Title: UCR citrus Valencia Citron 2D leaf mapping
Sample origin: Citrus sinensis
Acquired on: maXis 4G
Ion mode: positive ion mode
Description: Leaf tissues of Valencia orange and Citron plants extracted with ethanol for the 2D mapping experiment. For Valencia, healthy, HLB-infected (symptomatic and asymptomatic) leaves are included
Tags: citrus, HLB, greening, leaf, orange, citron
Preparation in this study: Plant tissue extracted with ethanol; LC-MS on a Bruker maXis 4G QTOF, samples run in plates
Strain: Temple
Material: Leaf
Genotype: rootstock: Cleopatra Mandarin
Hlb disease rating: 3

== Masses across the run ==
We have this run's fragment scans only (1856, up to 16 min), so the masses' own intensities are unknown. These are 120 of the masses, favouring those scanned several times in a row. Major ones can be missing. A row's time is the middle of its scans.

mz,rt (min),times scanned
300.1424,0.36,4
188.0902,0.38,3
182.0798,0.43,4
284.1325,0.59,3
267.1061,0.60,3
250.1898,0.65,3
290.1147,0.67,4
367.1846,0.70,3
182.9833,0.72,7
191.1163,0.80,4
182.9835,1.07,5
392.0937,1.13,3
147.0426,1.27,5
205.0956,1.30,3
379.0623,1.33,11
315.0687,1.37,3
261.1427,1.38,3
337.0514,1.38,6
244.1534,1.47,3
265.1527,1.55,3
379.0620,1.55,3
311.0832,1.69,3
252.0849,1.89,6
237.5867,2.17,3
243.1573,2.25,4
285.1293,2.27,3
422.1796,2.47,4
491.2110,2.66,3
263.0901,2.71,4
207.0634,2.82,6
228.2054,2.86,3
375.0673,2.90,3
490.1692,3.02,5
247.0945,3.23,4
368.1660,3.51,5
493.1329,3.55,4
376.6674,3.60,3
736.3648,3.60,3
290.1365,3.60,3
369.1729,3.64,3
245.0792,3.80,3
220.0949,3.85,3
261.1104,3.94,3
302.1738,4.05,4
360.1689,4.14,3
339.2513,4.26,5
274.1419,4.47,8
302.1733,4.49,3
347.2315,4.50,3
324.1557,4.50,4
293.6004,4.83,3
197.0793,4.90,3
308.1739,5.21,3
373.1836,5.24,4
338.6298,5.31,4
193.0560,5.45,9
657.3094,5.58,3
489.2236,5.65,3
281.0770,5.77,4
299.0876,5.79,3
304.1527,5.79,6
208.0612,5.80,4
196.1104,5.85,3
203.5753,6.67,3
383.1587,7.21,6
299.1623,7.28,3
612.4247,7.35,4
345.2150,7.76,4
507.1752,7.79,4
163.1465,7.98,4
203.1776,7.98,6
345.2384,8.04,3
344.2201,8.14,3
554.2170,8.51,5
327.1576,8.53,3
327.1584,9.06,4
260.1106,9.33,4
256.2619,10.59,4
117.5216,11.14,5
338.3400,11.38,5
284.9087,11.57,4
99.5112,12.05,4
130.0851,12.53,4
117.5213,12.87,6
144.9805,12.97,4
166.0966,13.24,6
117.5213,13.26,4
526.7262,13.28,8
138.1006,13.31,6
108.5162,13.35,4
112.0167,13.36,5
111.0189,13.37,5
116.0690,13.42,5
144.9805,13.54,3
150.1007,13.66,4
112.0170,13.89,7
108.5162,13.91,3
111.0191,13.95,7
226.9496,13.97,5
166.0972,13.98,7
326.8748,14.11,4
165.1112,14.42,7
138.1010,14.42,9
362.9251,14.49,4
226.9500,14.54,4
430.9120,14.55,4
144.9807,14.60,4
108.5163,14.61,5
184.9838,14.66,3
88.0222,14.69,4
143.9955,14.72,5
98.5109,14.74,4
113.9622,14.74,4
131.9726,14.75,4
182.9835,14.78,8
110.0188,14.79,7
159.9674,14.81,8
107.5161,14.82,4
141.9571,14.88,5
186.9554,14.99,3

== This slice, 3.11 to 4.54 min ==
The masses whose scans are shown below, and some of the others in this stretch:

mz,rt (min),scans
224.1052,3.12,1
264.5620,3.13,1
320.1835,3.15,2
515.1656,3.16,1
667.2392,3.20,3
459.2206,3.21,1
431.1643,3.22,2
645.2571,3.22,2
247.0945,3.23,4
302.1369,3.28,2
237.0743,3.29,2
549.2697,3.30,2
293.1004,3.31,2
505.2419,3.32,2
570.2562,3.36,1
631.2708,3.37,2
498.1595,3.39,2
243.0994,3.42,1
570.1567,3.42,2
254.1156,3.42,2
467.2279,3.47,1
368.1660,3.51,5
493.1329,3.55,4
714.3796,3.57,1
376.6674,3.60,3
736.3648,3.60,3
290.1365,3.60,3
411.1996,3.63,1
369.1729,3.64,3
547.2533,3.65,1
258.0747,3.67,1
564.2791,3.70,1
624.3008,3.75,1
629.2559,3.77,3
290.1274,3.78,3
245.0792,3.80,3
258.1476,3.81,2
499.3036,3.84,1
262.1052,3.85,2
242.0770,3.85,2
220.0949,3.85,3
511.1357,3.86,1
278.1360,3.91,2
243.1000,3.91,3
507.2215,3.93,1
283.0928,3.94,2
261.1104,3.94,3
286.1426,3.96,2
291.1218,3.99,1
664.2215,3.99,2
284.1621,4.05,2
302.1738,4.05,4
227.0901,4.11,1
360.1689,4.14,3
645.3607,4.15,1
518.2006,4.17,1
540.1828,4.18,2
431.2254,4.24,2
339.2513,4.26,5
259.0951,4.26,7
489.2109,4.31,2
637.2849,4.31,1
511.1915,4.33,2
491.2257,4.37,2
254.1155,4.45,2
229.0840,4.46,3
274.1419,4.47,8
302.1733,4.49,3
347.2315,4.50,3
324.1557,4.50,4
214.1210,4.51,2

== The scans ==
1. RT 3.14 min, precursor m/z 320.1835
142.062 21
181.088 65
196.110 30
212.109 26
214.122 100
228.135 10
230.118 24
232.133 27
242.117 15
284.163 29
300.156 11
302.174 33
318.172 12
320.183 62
Ion C18H26NO4+, likely [M+H]+ of C18H25NO4; structure open.
Assigned peaks: 320.183 precursor | 302.174 C18H24NO3+ | 284.163 C18H22NO2+ | 242.117 C15H16NO2+ | 232.133 C14H18NO2+ | 230.118 C14H16NO2+ | 228.135 C15H18NO+ | 214.122 C14H16NO+

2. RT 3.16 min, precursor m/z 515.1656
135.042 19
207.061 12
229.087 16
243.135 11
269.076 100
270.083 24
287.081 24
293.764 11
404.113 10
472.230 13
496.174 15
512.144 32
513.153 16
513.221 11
Ion formula probably C28H28NaO8+. This scan alone may not settle the call.
Assigned peaks: 207.061 C9H12NaO4+ | 135.042 C8H7O2+

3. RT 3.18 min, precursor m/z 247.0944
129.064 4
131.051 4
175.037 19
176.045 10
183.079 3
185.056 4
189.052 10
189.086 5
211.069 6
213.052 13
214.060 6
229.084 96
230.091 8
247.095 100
Composition C14H15O4+; not identified further. Likely class: Coumarins and derivatives.
Assigned peaks: 247.095 precursor | 229.084 C14H13O3+ | 213.052 C13H9O3+ | 189.052 C11H9O3+ | 175.037 C10H7O3+

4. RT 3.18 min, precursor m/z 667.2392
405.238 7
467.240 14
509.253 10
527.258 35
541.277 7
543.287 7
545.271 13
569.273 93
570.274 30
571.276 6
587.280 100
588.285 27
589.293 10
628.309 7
Ion C30H44NaO13S+, likely [M+Na]+ of C30H44O13S; structure open. Another ion of the same compound would help confirm this.
Assigned peaks: 587.280 C30H44NaO10+ | 569.273 C30H42NaO9+ | 545.271 C28H42NaO9+ | 543.287 C29H44NaO8+ | 541.277 C29H42NaO8+

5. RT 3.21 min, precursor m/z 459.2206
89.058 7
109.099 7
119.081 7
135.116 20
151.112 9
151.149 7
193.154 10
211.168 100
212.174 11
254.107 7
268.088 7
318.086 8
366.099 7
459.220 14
Ion C22H35O10+, likely [M+H]+ of C22H34O10; structure open. Likely class: Fatty Acyls.
Assigned peaks: 459.220 precursor | 211.168 C13H23O2+ | 151.112 C10H15O+ | 135.116 C10H15+ | 89.058 C4H9O2+
Chance of each structure for C22H34O10 [M+H]+: CC1=CC(=O)CC(C)(C)C1CCC(C)OC1OC(COC(=O)CC(=O)O)C(O)C(O)C1O 0.38 | not listed 0.62

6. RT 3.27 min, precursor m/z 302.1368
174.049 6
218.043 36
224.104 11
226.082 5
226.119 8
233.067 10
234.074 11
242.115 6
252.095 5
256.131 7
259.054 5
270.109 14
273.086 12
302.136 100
Ion C17H20NO4+, likely [M+H]+ of C17H19NO4; structure open.
Assigned peaks: 302.136 precursor | 270.109 C16H16NO3+ | 256.131 C16H18NO2+ | 242.115 C15H16NO2+ | 234.074 C12H12NO4+ | 226.119 C15H16NO+ | 224.104 C15H14NO+ | 218.043 C11H8NO4+

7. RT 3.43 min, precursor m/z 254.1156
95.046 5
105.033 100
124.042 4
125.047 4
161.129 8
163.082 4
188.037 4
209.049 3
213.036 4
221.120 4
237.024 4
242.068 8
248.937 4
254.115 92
Composition C16H16NO2+; not identified further. This scan alone may not settle the call.
Assigned peaks: 254.115 precursor | 105.033 C7H5O+

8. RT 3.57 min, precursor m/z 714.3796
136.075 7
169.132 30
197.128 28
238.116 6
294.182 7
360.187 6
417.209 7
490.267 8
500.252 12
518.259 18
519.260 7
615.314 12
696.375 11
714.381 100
Ion C35H52N7O9+, likely [M+H]+ of C35H51N7O9; structure open. Likely class: Carboxylic acids and derivatives.
Assigned peaks: 714.381 precursor | 615.314 C30H43N6O8+ | 294.182 C20H24NO+ | 238.116 C11H16N3O3+ | 197.128 C10H17N2O2+ | 169.132 C9H17N2O+ | 136.075 C8H10NO+
Chance of each structure for C35H51N7O9 [M+H]+: CC(C)C1NC(=O)C2CCCN2C(=O)C(C(C)C)NC(=O)C2CCCN2C(=O)C(C(C)O)NC(=O)CNC(=O)C(Cc2ccc(O)cc2)NC1=O (in silico) 0.21 | not listed 0.79

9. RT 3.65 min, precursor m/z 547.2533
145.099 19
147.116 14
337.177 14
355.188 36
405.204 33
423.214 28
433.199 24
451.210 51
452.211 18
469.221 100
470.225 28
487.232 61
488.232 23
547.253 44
Composition C29H39O10+; not identified further.
Assigned peaks: 547.253 precursor | 487.232 C27H35O8+ | 469.221 C27H33O7+ | 451.210 C27H31O6+ | 423.214 C26H31O5+ | 405.204 C26H29O4+ | 355.188 C22H27O4+ | 337.177 C22H25O3+ | 147.116 C11H15+ | 145.099 C11H13+

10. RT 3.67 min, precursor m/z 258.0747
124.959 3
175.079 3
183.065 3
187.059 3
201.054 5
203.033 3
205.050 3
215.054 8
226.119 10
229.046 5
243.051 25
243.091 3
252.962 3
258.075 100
Ion formula probably C14H12NO4+. This scan alone may not settle the call.
Assigned peaks: 258.075 precursor | 229.046 C13H9O4+ | 203.033 C11H7O4+ | 201.054 C12H9O3+

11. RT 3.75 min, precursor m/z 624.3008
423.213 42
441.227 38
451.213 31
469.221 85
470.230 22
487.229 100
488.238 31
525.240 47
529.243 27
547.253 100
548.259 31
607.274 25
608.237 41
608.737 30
Composition C31H46NO12+; not identified further.
Assigned peaks: 607.274 C31H43O12+ | 547.253 C29H39O10+ | 529.243 C29H37O9+ | 525.240 C30H37O8+ | 488.238 C30H34NO5+ | 487.229 C27H35O8+ | 469.221 C20H37O12+ | 451.213 C20H35O11+

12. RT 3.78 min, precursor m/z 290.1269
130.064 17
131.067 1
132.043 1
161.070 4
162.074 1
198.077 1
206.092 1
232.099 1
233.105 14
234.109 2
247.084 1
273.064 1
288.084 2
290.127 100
Ion C18H16N3O+, likely [M+H]+ of C18H15N3O; structure open.
Assigned peaks: 290.127 precursor | 247.084 C16H11N2O+ | 233.105 C16H13N2+ | 161.070 C9H9N2O+ | 132.043 C8H6NO+ | 130.064 C9H8N+

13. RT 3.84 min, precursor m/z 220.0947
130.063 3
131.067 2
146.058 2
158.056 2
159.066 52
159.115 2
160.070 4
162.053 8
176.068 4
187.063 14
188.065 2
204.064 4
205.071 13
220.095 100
Composition C12H14NO3+; not identified further.
Assigned peaks: 220.095 precursor | 204.064 C11H10NO3+ | 176.068 C10H10NO2+ | 162.053 C9H8NO2+ | 130.063 C9H8N+

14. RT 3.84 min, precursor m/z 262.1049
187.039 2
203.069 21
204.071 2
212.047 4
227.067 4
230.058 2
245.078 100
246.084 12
Composition C14H16NO4+; not identified further.
Assigned peaks: 245.078 C14H13O4+ | 203.069 C12H11O3+

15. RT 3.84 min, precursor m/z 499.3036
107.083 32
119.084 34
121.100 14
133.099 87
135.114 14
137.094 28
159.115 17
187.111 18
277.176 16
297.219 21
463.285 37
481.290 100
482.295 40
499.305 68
Ion formula probably C30H43O6+.
Assigned peaks: 499.305 precursor | 481.290 C30H41O5+ | 297.219 C21H29O+ | 277.176 C17H25O3+ | 187.111 C13H15O+ | 159.115 C12H15+ | 137.094 C9H13O+ | 133.099 C10H13+ | 121.100 C9H13+ | 119.084 C9H11+ | 107.083 C8H11+

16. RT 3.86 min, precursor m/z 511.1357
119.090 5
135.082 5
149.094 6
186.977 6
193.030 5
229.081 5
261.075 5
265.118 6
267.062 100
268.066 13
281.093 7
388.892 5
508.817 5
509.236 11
Composition C28H24NaO8+; not identified further. Likely class: Coumarins and derivatives. Another ion of the same compound would help confirm this.
Assigned peaks: 261.075 C14H13O5+ | 229.081 C12H14NaO3+ | 193.030 C4H10NaO7+

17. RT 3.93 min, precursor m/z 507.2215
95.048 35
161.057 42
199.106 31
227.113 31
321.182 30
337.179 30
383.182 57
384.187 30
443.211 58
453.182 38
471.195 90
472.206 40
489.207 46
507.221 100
Ion formula probably C26H35O10+.
Assigned peaks: 507.221 precursor | 489.207 C26H33O9+ | 471.195 C26H31O8+ | 383.182 C23H27O5+ | 337.179 C22H25O3+ | 321.182 C22H25O2+ | 161.057 C10H9O2+ | 95.048 C6H7O+
Chance of each structure for C26H34O10 [M+H]+: limonoic acid, CC1(C)OC(CC(=O)O)C2(CO)C1CC(=O)C1(C)C2CCC(C)(C(O)c2ccoc2)C12OC2C(=O)O 0.38 | not listed 0.62

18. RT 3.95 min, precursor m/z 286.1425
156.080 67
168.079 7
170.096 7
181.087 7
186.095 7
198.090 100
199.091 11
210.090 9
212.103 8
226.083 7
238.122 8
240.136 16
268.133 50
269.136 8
Ion C17H20NO3+, likely [M+H]+ of C17H19NO3; structure open.
Assigned peaks: 268.133 C17H18NO2+ | 240.136 C16H18NO+ | 238.122 C16H16NO+ | 226.083 C14H12NO2+ | 210.090 C14H12NO+ | 198.090 C13H12NO+ | 170.096 C12H12N+ | 168.079 C12H10N+ | 156.080 C11H10N+

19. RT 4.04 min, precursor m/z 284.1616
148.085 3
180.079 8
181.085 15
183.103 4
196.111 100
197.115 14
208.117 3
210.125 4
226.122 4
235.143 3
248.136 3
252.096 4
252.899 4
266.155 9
Composition C18H22NO2+; not identified further. This scan alone may not settle the call.
Assigned peaks: 226.122 C15H16NO+ | 196.111 C14H14N+ | 180.079 C13H10N+

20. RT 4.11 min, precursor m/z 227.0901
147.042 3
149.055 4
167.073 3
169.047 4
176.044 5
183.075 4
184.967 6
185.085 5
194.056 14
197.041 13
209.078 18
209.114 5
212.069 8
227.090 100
Ion formula probably C11H15O5+.

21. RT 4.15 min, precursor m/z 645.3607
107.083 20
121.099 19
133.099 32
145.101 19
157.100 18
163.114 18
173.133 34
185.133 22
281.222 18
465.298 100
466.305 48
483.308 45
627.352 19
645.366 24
Ion formula probably C36H53O10+.
Assigned peaks: 627.352 C36H51O9+ | 483.308 C30H43O5+ | 465.298 C30H41O4+ | 281.222 C21H29+ | 185.133 C14H17+ | 157.100 C12H13+ | 145.101 C11H13+ | 133.099 C10H13+ | 121.099 C9H13+

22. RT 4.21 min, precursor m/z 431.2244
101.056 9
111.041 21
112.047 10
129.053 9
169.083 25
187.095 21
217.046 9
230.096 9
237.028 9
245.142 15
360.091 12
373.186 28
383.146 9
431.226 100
Ion formula probably C21H35O9+. This scan alone may not settle the call.

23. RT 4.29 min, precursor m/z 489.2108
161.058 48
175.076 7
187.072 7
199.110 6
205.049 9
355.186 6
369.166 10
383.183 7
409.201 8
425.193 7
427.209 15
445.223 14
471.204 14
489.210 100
Ion C26H33O9+, likely [M+H]+ of C26H32O9; structure open.
Assigned peaks: 489.210 precursor | 427.209 C25H31O6+ | 425.193 C25H29O6+ | 409.201 C25H29O5+ | 383.183 C23H27O5+ | 369.166 C22H25O5+ | 355.186 C22H27O4+ | 205.049 C11H9O4+ | 199.110 C14H15O+ | 187.072 C12H11O2+ | 161.058 C10H9O2+

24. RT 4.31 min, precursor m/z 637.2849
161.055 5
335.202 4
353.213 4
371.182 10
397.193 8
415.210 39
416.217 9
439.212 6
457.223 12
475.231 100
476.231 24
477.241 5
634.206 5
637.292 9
Ion C32H45O13+, likely [M+H]+ of C32H44O13; structure open.
Assigned peaks: 477.241 C26H37O8+ | 475.231 C26H35O8+ | 457.223 C19H37O12+ | 439.212 C19H35O11+ | 415.210 C24H31O6+ | 371.182 C22H27O5+ | 353.213 C16H33O8+ | 335.202 C16H31O7+

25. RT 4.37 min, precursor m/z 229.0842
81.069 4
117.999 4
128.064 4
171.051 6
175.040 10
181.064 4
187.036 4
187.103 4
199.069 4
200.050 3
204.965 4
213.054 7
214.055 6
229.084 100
Composition C14H13O3+; not identified further. This scan alone may not settle the call.

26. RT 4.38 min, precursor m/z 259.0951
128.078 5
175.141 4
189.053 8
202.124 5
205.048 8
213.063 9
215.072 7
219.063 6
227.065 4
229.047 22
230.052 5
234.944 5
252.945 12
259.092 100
Composition C15H15O4+; not identified further. This scan alone may not settle the call.

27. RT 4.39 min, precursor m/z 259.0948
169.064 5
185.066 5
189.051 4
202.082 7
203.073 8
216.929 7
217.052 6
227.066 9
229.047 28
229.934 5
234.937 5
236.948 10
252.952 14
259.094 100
Composition C15H15O4+; not identified further. This scan alone may not settle the call.

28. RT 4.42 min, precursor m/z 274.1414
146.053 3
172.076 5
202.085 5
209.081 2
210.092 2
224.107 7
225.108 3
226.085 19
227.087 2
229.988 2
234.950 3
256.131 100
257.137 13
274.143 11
Ion C16H20NO3+, likely [M+H]+ of C16H19NO3; structure open. Likely class: Quinolines and derivatives.
Assigned peaks: 274.143 precursor | 256.131 C16H18NO2+ | 226.085 C14H12NO2+ | 224.107 C15H14NO+ | 202.085 C12H12NO2+ | 172.076 C11H10NO+
Chance of each structure for C16H19NO3 [M+H]+: COc1c(C=CC(C)(C)O)c(=O)n(C)c2ccccc12 0.45 | not listed 0.55

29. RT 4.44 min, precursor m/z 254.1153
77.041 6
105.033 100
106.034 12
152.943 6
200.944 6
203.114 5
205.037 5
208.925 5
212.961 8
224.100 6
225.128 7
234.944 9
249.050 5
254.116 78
Ion formula probably C16H16NO2+. This scan alone may not settle the call.
Assigned peaks: 254.116 precursor | 105.033 C7H5O+

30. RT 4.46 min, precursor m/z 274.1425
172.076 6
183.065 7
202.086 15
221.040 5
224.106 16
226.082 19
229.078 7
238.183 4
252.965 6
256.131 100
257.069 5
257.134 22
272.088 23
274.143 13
Ion C16H20NO3+, likely [M+H]+ of C16H19NO3; structure open. This scan alone may not settle the call.
Assigned peaks: 274.143 precursor | 256.131 C16H18NO2+ | 224.106 C15H14NO+ | 202.086 C12H12NO2+

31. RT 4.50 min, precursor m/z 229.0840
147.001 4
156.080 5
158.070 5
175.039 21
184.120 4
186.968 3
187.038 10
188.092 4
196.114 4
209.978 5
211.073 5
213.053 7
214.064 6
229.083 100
Composition C14H13O3+; not identified further. This scan alone may not settle the call.

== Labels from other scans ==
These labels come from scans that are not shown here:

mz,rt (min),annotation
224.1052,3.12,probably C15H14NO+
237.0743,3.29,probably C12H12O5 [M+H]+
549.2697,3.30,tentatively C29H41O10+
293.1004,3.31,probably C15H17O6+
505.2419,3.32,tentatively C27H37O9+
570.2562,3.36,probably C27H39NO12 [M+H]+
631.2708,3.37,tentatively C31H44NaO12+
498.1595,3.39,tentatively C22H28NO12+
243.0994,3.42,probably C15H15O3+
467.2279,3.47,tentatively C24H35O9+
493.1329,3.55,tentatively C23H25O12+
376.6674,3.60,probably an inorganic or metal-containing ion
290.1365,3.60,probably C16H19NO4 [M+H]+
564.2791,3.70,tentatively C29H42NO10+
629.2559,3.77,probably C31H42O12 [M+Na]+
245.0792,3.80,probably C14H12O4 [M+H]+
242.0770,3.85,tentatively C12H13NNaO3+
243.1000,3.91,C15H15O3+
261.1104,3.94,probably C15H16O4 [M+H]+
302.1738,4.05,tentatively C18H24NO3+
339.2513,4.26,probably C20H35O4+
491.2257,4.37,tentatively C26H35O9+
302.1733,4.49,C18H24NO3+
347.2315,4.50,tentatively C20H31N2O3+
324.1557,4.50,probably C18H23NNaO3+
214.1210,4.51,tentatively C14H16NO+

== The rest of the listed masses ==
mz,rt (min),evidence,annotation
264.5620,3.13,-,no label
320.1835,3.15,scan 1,probably C18H25NO4 [M+H]+
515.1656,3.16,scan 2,tentatively C28H28NaO8+
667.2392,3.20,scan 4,probably C30H44O13S [M+Na]+
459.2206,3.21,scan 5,probably C22H34O10 [M+H]+
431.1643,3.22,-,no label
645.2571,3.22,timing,probably [M+H]+ of the molecule that gives 667.2392 (C30H44O13S)
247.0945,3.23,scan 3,C14H15O4+
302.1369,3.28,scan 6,probably C17H19NO4 [M+H]+
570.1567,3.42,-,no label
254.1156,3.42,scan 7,probably C16H16NO2+
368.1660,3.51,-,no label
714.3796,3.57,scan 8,probably C35H51N7O9 [M+H]+
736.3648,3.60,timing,probably [M+Na]+ of the molecule that gives 714.3796 (C35H51N7O9)
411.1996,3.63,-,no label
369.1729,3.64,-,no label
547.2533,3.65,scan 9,C29H39O10+
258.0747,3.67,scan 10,tentatively C14H12NO4+
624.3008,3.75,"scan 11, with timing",probably [M+NH4]+ of the molecule that gives 629.2559 (C31H42O12)
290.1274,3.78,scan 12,probably C18H15N3O [M+H]+
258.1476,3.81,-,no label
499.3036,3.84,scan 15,tentatively C30H43O6+
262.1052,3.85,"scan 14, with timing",probably [M+NH4]+ of the molecule that gives 245.0792 (C14H12O4)
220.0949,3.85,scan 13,C12H14NO3+
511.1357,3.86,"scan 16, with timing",probably [2M+Na]+ of the molecule that gives 245.0792 (C14H12O4)
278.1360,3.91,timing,probably [M+NH4]+ of the molecule that gives 261.1104 (C15H16O4)
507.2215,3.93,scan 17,tentatively C26H35O10+
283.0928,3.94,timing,probably [M+Na]+ of the molecule that gives 261.1104 (C15H16O4)
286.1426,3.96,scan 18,probably C17H19NO3 [M+H]+
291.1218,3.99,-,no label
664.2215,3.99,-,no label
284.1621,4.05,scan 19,probably C18H22NO2+
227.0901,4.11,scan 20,tentatively C11H15O5+
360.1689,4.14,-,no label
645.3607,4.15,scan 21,tentatively C36H53O10+
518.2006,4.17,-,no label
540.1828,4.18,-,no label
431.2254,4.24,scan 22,tentatively C21H35O9+
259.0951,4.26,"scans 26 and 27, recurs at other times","probably C15H15O4+ (perhaps background, or a peak's tail)"
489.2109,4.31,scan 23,probably C26H32O9 [M+H]+
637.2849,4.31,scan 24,probably C32H44O13 [M+H]+
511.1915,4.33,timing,probably [M+Na]+ of the molecule that gives 489.2109 (C26H32O9)
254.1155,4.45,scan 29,tentatively C16H16NO2+
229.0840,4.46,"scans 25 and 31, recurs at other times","probably C14H13O3+ (perhaps background, or a peak's tail)"
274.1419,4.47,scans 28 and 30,probably C16H19NO3 [M+H]+

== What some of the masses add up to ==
- At 3.20 min, 2 masses probably come from one molecule, C30H44O13S: 667.2392 [M+Na]+ and 645.2571 [M+H]+.
- At 3.57 min, 2 masses probably come from one molecule, C35H51N7O9: 714.3796 [M+H]+ and 736.3648 [M+Na]+.
- At 3.77 min, 2 masses probably come from one molecule, C31H42O12: 629.2559 [M+Na]+ and 624.3008 [M+NH4]+.
- At 3.80 min, 3 masses probably come from one molecule, C14H12O4: 245.0792 [M+H]+, 262.1052 [M+NH4]+ and 511.1357 [2M+Na]+.
- At 3.94 min, 3 masses probably come from one molecule, C15H16O4: 261.1104 [M+H]+, 283.0928 [M+Na]+ and 278.1360 [M+NH4]+.
- At 4.31 min, 2 masses probably come from one molecule, C26H32O9: 489.2109 [M+H]+ and 511.1915 [M+Na]+.